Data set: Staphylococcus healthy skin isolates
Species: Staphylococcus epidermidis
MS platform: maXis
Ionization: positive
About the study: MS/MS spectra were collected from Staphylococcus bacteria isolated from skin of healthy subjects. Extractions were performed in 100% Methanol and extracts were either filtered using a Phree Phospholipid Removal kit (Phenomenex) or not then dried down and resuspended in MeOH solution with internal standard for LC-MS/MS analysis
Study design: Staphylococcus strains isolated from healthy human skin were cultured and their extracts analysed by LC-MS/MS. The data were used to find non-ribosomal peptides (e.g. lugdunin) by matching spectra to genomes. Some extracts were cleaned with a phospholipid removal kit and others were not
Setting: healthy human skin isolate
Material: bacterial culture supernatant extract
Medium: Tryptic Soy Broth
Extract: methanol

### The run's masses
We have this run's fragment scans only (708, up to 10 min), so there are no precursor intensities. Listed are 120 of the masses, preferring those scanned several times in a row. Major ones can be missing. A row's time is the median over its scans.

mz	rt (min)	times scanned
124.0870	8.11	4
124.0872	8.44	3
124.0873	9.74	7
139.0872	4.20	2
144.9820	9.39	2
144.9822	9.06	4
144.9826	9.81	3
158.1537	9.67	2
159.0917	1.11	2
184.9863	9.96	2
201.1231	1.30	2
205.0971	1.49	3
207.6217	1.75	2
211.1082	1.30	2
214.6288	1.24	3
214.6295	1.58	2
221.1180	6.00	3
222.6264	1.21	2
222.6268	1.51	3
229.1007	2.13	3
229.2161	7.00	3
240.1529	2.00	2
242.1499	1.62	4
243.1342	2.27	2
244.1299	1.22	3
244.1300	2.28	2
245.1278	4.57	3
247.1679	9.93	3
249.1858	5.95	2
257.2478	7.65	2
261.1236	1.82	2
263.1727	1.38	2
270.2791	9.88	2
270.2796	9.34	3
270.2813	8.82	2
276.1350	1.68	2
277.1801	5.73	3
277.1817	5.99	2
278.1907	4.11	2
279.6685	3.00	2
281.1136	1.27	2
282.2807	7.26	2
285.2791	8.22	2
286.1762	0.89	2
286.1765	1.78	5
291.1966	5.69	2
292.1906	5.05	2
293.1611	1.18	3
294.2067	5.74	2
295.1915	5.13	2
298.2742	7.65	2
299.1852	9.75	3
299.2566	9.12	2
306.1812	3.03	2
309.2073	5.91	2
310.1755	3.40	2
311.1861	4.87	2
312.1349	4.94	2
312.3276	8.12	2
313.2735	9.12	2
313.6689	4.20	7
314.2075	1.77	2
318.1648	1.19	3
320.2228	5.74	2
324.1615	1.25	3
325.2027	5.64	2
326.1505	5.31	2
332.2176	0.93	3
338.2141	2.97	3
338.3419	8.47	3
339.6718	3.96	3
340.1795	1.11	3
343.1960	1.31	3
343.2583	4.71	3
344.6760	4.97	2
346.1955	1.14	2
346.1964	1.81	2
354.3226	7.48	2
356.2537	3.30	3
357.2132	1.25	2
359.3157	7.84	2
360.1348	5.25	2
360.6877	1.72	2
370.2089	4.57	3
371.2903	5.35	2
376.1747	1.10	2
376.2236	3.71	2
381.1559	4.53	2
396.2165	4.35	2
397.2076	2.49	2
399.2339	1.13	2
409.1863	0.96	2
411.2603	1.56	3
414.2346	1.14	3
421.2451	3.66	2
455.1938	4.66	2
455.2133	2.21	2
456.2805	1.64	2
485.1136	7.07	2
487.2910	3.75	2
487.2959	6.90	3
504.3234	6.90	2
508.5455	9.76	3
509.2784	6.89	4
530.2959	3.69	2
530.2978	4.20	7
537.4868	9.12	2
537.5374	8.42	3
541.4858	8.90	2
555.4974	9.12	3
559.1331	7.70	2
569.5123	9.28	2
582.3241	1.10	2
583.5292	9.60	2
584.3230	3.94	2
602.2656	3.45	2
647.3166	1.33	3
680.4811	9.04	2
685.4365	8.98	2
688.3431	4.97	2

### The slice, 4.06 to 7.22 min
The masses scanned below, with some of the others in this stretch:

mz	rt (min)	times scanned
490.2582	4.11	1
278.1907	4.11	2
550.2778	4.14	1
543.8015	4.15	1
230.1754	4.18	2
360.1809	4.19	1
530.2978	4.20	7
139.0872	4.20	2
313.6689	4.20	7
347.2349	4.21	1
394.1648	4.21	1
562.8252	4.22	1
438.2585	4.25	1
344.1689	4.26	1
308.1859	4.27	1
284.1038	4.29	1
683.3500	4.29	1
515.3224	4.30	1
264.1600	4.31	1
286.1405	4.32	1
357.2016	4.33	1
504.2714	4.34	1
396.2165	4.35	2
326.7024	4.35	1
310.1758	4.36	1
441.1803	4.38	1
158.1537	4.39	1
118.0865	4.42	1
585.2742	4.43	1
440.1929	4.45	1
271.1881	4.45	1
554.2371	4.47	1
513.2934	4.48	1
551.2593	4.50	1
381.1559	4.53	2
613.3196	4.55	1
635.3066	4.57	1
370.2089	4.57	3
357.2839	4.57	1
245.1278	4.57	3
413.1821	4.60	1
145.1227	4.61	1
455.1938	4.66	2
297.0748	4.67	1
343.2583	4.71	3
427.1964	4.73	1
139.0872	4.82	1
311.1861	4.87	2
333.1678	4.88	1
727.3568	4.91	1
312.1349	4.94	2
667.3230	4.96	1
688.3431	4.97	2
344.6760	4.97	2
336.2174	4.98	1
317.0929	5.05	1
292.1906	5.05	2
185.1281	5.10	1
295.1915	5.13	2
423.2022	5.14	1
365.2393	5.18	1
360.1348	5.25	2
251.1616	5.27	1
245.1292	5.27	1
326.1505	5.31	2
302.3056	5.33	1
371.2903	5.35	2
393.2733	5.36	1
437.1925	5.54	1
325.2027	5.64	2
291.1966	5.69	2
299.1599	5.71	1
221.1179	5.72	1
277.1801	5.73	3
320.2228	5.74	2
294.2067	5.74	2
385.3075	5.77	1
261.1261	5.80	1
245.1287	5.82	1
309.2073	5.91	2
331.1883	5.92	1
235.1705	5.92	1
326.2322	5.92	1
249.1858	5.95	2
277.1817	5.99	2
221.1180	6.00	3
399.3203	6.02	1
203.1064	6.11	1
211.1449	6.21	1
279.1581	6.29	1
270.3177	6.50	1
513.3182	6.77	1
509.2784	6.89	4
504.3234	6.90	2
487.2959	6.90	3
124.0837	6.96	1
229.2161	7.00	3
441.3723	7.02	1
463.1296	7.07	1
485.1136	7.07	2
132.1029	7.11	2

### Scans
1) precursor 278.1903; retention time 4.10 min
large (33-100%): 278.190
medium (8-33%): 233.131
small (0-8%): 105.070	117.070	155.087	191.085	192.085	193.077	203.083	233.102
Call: Ion formula C20H24N+; adduct and structure open. A better scan would help confirm this.
Annotated peaks:
m/z 105.070 C8H9+ (loss of C12H15N)
m/z 117.070 C9H9+ (loss of C11H15N)
m/z 155.087 C12H11+ (loss of C8H13N)
m/z 191.085 C15H11+ (loss of C5H13N)
m/z 233.131 C18H17+ (loss of C2H7N)
m/z 278.190 C20H24N+ precursor

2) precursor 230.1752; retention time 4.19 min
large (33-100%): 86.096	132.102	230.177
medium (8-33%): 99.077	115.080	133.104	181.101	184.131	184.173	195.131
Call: Ion C12H24NO3+, likely [M+H]+ of C12H23NO3; structure open. A better scan would help confirm this.
Annotated peaks:
m/z 86.096 C5H12N+ (loss of C7H12O3)
m/z 132.102 C6H14NO2+ (loss of C6H10O)
m/z 184.131 C10H18NO2+ (loss of C2H6O)
m/z 230.177 C12H24NO3+ precursor

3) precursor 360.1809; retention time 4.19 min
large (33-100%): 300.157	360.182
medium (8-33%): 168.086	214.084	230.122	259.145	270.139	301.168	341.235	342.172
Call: Ion C20H26NO5+, likely [M+H]+ of C20H25NO5; structure open. A better scan would help confirm this.
Annotated peaks:
m/z 168.086 C5H14NO5+ (loss of C15H12)
m/z 300.157 C18H22NO3+ (loss of C2H4O2)
m/z 342.172 C20H24NO4+ (loss of H2O)
m/z 360.182 C20H26NO5+ precursor

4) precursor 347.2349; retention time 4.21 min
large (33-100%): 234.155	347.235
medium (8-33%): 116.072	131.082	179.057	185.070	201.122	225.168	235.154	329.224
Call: Ion formula probably C20H31N2O3+. A better scan would help confirm this. Some main peaks are unassigned, so the spectrum may be mixed.

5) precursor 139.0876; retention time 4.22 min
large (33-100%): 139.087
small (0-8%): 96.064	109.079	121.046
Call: Ion formula C7H11N2O+; adduct and structure open. A better scan would help confirm this.

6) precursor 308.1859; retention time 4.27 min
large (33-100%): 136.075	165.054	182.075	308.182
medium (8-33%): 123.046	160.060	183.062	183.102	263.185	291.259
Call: Ion formula C17H26NO4+; adduct and structure open. Likely class: Carboxylic acids and derivatives.
Annotated peaks:
m/z 136.075 C8H10NO+ (loss of C9H16O3)
m/z 160.060 C6H10NO4+ (loss of C11H16)
m/z 165.054 C9H9O3+ (loss of C8H17NO)
m/z 183.102 C10H15O3+ (loss of C7H11NO)
m/z 308.182 C17H26NO4+ precursor

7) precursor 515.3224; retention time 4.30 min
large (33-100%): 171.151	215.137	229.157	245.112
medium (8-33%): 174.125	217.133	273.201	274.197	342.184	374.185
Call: Low-mass fragments fit 171.151 C9H19N2O+.

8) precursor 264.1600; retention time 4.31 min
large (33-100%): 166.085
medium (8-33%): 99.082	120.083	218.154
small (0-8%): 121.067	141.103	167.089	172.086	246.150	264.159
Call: Ion C15H22NO3+, likely [M+H]+ of C15H21NO3; structure open. A better scan would help confirm this.
Candidates for C15H21NO3 [M+H]+, with the chance of each:
Phe-C6:0, CCCCCC(=O)NC(Cc1ccccc1)C(=O)O, p=42%
2-(4-methylpentanoylamino)-3-phenylpropanoic acid, CC(C)CCC(=O)NC(Cc1ccccc1)C(=O)O, p=19%
not listed, p=39%
Annotated peaks:
m/z 99.082 C6H11O+ (loss of C9H11NO2)
m/z 166.085 C9H12NO2+ (loss of C6H10O)
m/z 218.154 C14H20NO+ (loss of CH2O2)
m/z 264.159 C15H22NO3+ precursor

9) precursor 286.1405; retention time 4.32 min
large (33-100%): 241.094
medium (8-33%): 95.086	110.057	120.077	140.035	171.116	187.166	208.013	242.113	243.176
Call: Appears at about the same time as scan 8, and together they fit one molecule, C15H21NO3, as [M+H]+ there and [M+Na]+ here. From this scan alone: [M+H]+ of C12H19N3O5, probably HC Blue 2, O=[N+]([O-])c1cc(N(CCO)CCO)ccc1NCCO. A better scan would help confirm this.
Candidates for C12H19N3O5 [M+H]+, with the chance of each:
HC Blue 2, O=[N+]([O-])c1cc(N(CCO)CCO)ccc1NCCO, p=75%
not listed, p=25%
Annotated peaks:
m/z 95.086 C7H11+ (loss of C5H9N3O5)
m/z 120.077 C3H10N3O2+ (loss of C9H10O3)
m/z 140.035 C6H6NO3+ (loss of C6H14N2O2)
m/z 242.113 C10H16N3O4+ (loss of C2H4O)

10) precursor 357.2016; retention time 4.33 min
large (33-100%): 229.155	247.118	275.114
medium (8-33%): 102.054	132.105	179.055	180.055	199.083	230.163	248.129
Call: Low-mass fragments fit 102.054 C4H8NO2+.

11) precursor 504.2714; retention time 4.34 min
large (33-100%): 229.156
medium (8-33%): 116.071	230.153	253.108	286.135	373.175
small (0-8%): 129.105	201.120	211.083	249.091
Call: Ion formula probably C26H38N3O7+. A better scan would help confirm this.
Candidates for C26H37N3O7 [M+H]+, with the chance of each:
CCC(C)C(NC(=O)C1CCCN1C(=O)C(NC(=O)c1ccccc1OC(C)=O)C(C)CC)C(=O)O, p=15%
not listed, p=85%
Annotated peaks:
m/z 116.071 C5H10NO2+
m/z 230.153 C15H20NO+
m/z 249.091 C17H13O2+
m/z 253.108 C13H17O5+

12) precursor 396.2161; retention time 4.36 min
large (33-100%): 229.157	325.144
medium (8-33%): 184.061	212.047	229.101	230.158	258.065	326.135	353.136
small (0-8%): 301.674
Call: Candidate ion formulas, none certain: C24H30NO4+ 0.52. If right, neutral C24H29NO4, [M+H]+. If C24H30NO4+: assigned ions: 326.135 C19H20NO4+, 325.144 C20H21O4+, 229.157 C16H21O+, 184.061 C8H10NO4+.

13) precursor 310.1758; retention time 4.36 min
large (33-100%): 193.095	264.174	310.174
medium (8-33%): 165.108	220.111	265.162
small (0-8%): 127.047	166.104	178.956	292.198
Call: Candidate ion formulas, none certain: C13H29NO5P+ 0.11.

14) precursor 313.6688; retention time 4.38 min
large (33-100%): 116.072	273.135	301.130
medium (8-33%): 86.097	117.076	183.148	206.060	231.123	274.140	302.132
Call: Low-mass fragments fit 86.097 C5H12N+. Commonly read as 86.097 (leucine or isoleucine immonium), though other structures fit.

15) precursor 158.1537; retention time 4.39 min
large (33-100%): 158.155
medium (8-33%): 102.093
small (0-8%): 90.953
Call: Ion formula C9H20NO+; adduct and structure open. A better scan would help confirm this.

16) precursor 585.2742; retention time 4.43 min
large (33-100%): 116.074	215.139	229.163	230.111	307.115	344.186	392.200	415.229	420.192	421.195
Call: [M+H]+ of C30H40N4O6S; a weak lead is CSCCC(NC=O)C(=O)NC(CC(C)C)C(=O)NC(Cc1ccccc1)C(=O)NC(Cc1ccccc1)C(=O)O or something close to it. A better scan would help confirm this.
Annotated peaks:
m/z 215.139 C10H19N2O3+
m/z 229.163 C13H25OS+
m/z 230.111 C9H16N3O4+

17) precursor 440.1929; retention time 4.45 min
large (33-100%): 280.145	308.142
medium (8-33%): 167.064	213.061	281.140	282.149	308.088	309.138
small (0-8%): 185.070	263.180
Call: Ion C22H26N5O5+, likely [M+H]+ of C22H25N5O5; structure open. A better scan would help confirm this.
Candidates for C22H25N5O5 [M+H]+, with the chance of each:
CC(C)CC(NC(=O)c1cc2c(cn1)[nH]c1ccccc12)C(=O)NC(CC(N)=O)C(=O)O (in silico), p=13%
not listed, p=87%
Annotated peaks:
m/z 185.070 C11H9N2O+
m/z 213.061 C7H9N4O4+
m/z 280.145 C17H18N3O+ (loss of C5H8N2O4)
m/z 308.088 C18H14NO4+ (loss of C4H12N4O)
m/z 308.142 C18H18N3O2+ (loss of C4H8N2O3)

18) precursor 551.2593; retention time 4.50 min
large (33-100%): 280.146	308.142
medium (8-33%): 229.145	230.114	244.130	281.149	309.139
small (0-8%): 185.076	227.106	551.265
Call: Ion C28H35N6O6+, likely [M+H]+ of C28H34N6O6; structure open. Likely class: Carboxylic acids and derivatives.
Annotated peaks:
m/z 230.114 C9H16N3O4+
m/z 244.130 C10H18N3O4+
m/z 280.146 C17H18N3O+
m/z 309.139 C22H17N2+
m/z 551.265 C28H35N6O6+ precursor

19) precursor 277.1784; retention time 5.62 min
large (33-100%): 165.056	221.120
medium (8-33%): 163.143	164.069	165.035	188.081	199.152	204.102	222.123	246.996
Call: Ion formula probably C17H25O3+. A better scan would help confirm this.

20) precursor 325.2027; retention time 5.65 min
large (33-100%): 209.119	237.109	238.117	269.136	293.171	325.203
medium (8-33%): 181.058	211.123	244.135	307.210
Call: Ion C18H29O5+, likely [M+H]+ of C18H28O5; structure open. A better scan would help confirm this.
Annotated peaks:
m/z 209.119 C12H17O3+ (loss of C6H12O2)
m/z 237.109 C13H17O4+ (loss of C5H12O)
m/z 269.136 C14H21O5+ (loss of C4H8)
m/z 293.171 C17H25O4+ (loss of CH4O)

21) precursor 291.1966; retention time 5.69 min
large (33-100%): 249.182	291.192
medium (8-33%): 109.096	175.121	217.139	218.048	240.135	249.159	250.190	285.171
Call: Ion C18H27O3+, likely [M+H]+ of C18H26O3; structure open. A better scan would help confirm this.
Candidates for C18H26O3 [M+H]+, with the chance of each:
Octinoxate, CCCCC(CC)COC(=O)C=Cc1ccc(OC)cc1, p=26%
COc1cc(C)c(OC(C)=O)c2c1C(C)CCC2C(C)C, p=3%
not listed, p=71%
Annotated peaks:
m/z 249.182 C16H25O2+ (loss of C2H2O)
m/z 291.192 C18H27O3+ precursor

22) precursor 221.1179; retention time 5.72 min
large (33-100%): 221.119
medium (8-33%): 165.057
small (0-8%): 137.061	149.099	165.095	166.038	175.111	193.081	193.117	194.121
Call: Ion formula probably C13H17O3+. A better scan would help confirm this.

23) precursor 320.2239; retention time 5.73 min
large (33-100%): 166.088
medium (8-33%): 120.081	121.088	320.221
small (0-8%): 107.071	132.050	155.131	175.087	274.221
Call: Ion formula C19H30NO3+; adduct and structure open. A better scan would help confirm this. Some main peaks are unassigned, so the spectrum may be mixed.

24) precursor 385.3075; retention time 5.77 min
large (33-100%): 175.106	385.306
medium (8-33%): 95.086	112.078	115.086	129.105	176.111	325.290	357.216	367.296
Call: Ion formula probably C21H41N2O4+. A better scan would help confirm this.
Annotated peaks:
m/z 95.086 C7H11+
m/z 115.086 C5H11N2O+
m/z 175.106 C7H15N2O3+
m/z 367.296 C21H39N2O3+ (loss of H2O)
m/z 385.306 C21H41N2O4+ precursor

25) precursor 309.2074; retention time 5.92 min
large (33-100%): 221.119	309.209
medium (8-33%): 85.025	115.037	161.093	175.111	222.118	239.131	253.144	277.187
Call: Ion formula probably C18H29O4+. A better scan would help confirm this.
Annotated peaks:
m/z 115.037 C5H7O3+ (loss of C13H22O)
m/z 175.111 C12H15O+ (loss of C6H14O3)
m/z 221.119 C13H17O3+ (loss of C5H12O)
m/z 253.144 C14H21O4+ (loss of C4H8)
m/z 309.209 C18H29O4+ precursor

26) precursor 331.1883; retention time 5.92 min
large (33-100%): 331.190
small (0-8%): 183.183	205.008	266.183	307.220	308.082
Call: Ion formula probably C18H28NaO4+. Another ion of the same compound would help confirm this.

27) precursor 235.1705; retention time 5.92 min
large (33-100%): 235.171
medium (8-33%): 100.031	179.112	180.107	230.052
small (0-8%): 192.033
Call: Ion formula C15H23O2+; adduct and structure open. A better scan would help confirm this.

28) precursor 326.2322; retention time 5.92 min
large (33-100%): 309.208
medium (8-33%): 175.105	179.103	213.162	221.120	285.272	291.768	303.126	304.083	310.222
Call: Ion formula probably C18H32NO4+. A better scan would help confirm this.
Annotated peaks:
m/z 213.162 C16H21+
m/z 309.208 C18H29O4+ (loss of NH3)

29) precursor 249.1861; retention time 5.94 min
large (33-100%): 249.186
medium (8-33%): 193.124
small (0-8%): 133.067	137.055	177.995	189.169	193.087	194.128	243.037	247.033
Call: Ion formula probably C16H25O2+. A better scan would help confirm this.

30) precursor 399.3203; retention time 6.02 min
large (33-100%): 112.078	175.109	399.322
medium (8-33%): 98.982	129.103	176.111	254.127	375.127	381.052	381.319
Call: Ion formula probably C22H43N2O4+. A better scan would help confirm this.

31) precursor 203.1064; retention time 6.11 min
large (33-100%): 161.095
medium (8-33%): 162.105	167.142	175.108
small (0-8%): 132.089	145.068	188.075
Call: Ion formula C13H15O2+; adduct and structure open. A better scan would help confirm this.
Annotated peaks:
m/z 161.095 C11H13O+ (loss of C2H2O)

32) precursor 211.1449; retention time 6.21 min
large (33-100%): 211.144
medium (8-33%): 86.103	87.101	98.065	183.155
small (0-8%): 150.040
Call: Ion formula probably C11H19N2O2+. A better scan would help confirm this.

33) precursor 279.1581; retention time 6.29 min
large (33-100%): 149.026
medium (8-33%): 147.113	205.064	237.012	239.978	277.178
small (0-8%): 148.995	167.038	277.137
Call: Ion C16H23O4+, likely [M+H]+ of C16H22O4; structure open. Some main peaks are unassigned, so the spectrum may be mixed.

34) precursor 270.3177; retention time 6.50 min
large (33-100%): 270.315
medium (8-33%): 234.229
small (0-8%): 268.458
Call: Ion formula probably C18H40N+. A better scan would help confirm this.

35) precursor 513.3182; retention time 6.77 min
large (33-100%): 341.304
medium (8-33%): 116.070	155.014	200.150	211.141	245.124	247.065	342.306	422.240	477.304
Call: Probably LPG 18:0, C24H49O9P, as [M+H]+.
Annotated peaks:
m/z 341.304 C21H41O3+ (loss of C3H9O6P)

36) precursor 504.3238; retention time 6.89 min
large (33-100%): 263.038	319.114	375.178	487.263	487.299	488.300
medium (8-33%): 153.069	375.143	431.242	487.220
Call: Ion formula probably C29H47NO4P+. Another ion of the same compound would help confirm this. Some main peaks are unassigned, so the spectrum may be mixed.

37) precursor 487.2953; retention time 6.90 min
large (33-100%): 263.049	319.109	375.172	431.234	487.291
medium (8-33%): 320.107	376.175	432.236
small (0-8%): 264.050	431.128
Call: Tentatively CC(C)(C)c1cc2c(c(C(C)(C)C)c1)OP(=O)(O)Oc1c(cc(C(C)(C)C)cc1C(C)(C)C)C2 (C29H43O4P, [M+H]+).
Candidates for C29H43O4P [M+H]+, with the chance of each:
CC(C)(C)c1cc2c(c(C(C)(C)C)c1)OP(=O)(O)Oc1c(cc(C(C)(C)C)cc1C(C)(C)C)C2, p=55%
COP1(=O)Oc2c(cc(C(C)(C)C)cc2C(C)(C)C)-c2cc(C(C)(C)C)cc(C(C)(C)C)c2O1, p=3%
CC(C)(C)c1cc(C(C)(C)C)c2cc1Cc1cc(c(C(C)(C)C)cc1C(C)(C)C)OP(=O)(O)O2, p=3%
not listed, p=39%
Annotated peaks:
m/z 319.109 C17H20O4P+ (loss of C12H24)
m/z 375.172 C21H28O4P+ (loss of C8H16)
m/z 431.234 C25H36O4P+ (loss of C4H8)
m/z 487.291 C29H44O4P+ precursor

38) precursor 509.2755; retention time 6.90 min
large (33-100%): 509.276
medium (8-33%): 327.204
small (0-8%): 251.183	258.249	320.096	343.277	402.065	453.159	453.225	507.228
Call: Elutes with scan 37, and the two masses fit one molecule, C29H43O4P, as [M+H]+ there and [M+Na]+ here. The ion is then C29H43NaO4P+.

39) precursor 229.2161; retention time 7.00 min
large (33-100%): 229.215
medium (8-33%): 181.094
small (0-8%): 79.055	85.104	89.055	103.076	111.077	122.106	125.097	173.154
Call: Ion C14H29O2+, likely [M+H]+ of C14H28O2; structure open.

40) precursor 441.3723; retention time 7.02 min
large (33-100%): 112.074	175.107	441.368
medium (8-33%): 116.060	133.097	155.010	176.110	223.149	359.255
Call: [M+H]+ of C25H48N2O4; a weak lead is 6-(dodecanoylamino)-2-(heptanoylamino)hexanoic acid, CCCCCCCCCCCC(=O)NCCCCC(NC(=O)CCCCCC)C(=O)O or something close to it. A better scan would help confirm this.
Annotated peaks:
m/z 112.074 C6H10NO+
m/z 133.097 C5H13N2O2+
m/z 175.107 C7H15N2O3+
m/z 223.149 C17H19+
m/z 441.368 C25H49N2O4+ precursor

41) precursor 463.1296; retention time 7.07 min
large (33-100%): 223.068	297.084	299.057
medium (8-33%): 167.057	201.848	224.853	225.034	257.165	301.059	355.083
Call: Ion formula probably C23H22F3N2O3S+. A better scan would help confirm this.

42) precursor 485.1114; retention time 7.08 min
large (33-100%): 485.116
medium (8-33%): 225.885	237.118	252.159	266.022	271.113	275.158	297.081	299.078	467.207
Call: Ion formula probably C23H21F3N2NaO3S+. Another ion of the same compound would help confirm this.

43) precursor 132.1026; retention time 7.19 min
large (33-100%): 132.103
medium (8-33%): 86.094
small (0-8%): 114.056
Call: Ion C6H14NO2+, likely [M+H]+ of C6H13NO2; structure open. A better scan would help confirm this.
Candidates for C6H13NO2 [M+H]+, with the chance of each:
Leucine, CC(C)CC(N)C(=O)O, p=33%
Isoleucine, CCC(C)C(N)C(=O)O, p=11%
not listed, p=56%
Annotated peaks:
m/z 86.094 C5H12N+ (loss of CH2O2)
m/z 132.103 C6H14NO2+ precursor

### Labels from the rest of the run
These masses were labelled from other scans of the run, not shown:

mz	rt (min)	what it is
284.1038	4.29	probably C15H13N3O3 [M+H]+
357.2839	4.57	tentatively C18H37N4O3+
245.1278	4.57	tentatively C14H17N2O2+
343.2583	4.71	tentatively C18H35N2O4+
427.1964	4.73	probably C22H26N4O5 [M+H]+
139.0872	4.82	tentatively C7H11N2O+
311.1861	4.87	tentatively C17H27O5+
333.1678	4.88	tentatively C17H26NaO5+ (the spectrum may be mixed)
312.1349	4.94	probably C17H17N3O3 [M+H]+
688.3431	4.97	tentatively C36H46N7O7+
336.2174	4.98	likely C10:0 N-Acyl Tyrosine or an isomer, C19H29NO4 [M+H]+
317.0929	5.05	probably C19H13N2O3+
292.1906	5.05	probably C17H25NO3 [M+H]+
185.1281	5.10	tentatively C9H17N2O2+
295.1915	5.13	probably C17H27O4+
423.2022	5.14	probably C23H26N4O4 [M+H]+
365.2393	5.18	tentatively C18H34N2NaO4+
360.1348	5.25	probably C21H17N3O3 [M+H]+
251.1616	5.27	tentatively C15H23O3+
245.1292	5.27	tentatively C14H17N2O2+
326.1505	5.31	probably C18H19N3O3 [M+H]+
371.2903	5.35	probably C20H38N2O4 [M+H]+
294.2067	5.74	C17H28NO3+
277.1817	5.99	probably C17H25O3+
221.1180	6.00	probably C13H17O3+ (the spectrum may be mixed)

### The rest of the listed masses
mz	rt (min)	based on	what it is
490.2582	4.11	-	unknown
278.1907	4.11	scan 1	probably C20H24N+
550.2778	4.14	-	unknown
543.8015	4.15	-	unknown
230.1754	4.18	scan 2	probably C12H23NO3 [M+H]+
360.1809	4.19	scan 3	probably C20H25NO5 [M+H]+
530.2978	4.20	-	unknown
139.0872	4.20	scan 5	probably C7H11N2O+
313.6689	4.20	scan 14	unknown
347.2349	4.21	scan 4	tentatively C20H31N2O3+ (the spectrum may be mixed)
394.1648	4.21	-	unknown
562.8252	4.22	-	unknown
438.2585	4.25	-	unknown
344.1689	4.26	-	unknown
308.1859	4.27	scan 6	C17H26NO4+
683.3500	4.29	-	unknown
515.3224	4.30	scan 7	unknown
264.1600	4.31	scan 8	probably C15H21NO3 [M+H]+
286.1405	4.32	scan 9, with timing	likely HC Blue 2, C12H19N3O5 [M+H]+, usually a lab contaminant, though it may just be [M+Na]+ of the molecule that gives 264.1600 (C15H21NO3)
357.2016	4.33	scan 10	unknown
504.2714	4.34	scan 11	tentatively C26H38N3O7+
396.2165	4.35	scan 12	unknown
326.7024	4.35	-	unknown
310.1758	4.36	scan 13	unknown
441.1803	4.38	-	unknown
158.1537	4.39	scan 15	probably C9H20NO+
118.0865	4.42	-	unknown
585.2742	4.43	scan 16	tentatively CSCCC(NC=O)C(=O)NC(CC(C)C)C(=O)NC(Cc1ccccc1)C(=O)NC(Cc1ccccc1)C(=O)O or an isomer, C30H40N4O6S [M+H]+
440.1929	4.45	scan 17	probably C22H25N5O5 [M+H]+
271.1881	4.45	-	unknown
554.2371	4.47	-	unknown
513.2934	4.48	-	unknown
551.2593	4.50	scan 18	probably C28H34N6O6 [M+H]+
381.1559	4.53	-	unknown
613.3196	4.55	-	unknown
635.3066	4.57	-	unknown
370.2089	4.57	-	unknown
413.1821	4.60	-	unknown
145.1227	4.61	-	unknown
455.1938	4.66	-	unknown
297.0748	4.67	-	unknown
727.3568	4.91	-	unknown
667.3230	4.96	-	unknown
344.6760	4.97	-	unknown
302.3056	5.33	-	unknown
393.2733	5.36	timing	probably [M+Na]+ of the molecule that gives 371.2903 (C20H38N2O4)
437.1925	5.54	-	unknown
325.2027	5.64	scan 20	probably C18H28O5 [M+H]+
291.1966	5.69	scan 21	probably C18H26O3 [M+H]+
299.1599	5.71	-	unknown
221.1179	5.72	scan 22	tentatively C13H17O3+
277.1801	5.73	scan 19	tentatively C17H25O3+
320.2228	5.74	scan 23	probably C19H30NO3+ (the spectrum may be mixed)
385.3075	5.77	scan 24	tentatively C21H41N2O4+
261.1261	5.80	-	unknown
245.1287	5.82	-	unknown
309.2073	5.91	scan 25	tentatively C18H29O4+
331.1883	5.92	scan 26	tentatively C18H28NaO4+
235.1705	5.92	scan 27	probably C15H23O2+
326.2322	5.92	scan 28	tentatively C18H32NO4+
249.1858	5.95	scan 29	tentatively C16H25O2+
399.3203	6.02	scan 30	tentatively C22H43N2O4+
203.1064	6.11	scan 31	probably C13H15O2+
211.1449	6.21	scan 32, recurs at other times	tentatively C11H19N2O2+ (perhaps background, or a peak's tail)
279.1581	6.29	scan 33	probably C16H22O4 [M+H]+ (the spectrum may be mixed)
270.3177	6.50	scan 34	tentatively C18H40N+
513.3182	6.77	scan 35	likely LPG 18:0, C24H49O9P [M+H]+
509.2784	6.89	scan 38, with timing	probably [M+Na]+ of the molecule that gives 487.2959 (C29H43O4P), usually a lab contaminant
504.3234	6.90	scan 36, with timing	probably [M+NH4]+ of the molecule that gives 487.2959 (C29H43O4P), usually a lab contaminant
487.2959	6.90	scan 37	tentatively CC(C)(C)c1cc2c(c(C(C)(C)C)c1)OP(=O)(O)Oc1c(cc(C(C)(C)C)cc1C(C)(C)C)C2, C29H43O4P [M+H]+, usually a lab contaminant
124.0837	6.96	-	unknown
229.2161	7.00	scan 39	probably C14H28O2 [M+H]+
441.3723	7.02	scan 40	tentatively 6-(dodecanoylamino)-2-(heptanoylamino)hexanoic acid or an isomer, C25H48N2O4 [M+H]+
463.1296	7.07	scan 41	tentatively C23H22F3N2O3S+
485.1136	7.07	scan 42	tentatively C23H21F3N2NaO3S+
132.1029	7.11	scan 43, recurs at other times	probably C6H13NO2 [M+H]+ (perhaps background, or a peak's tail)

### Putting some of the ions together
- At 5.35 min, 2 masses probably come from one molecule, C20H38N2O4: 371.2903 [M+H]+ and 393.2733 [M+Na]+.
- At 6.90 min, 3 masses probably come from one molecule, tentatively CC(C)(C)c1cc2c(c(C(C)(C)C)c1)OP(=O)(O)Oc1c(cc(C(C)(C)C)cc1C(C)(C)C)C2 (C29H43O4P), usually a lab contaminant: 487.2959 [M+H]+, 509.2784 [M+Na]+ and 504.3234 [M+NH4]+.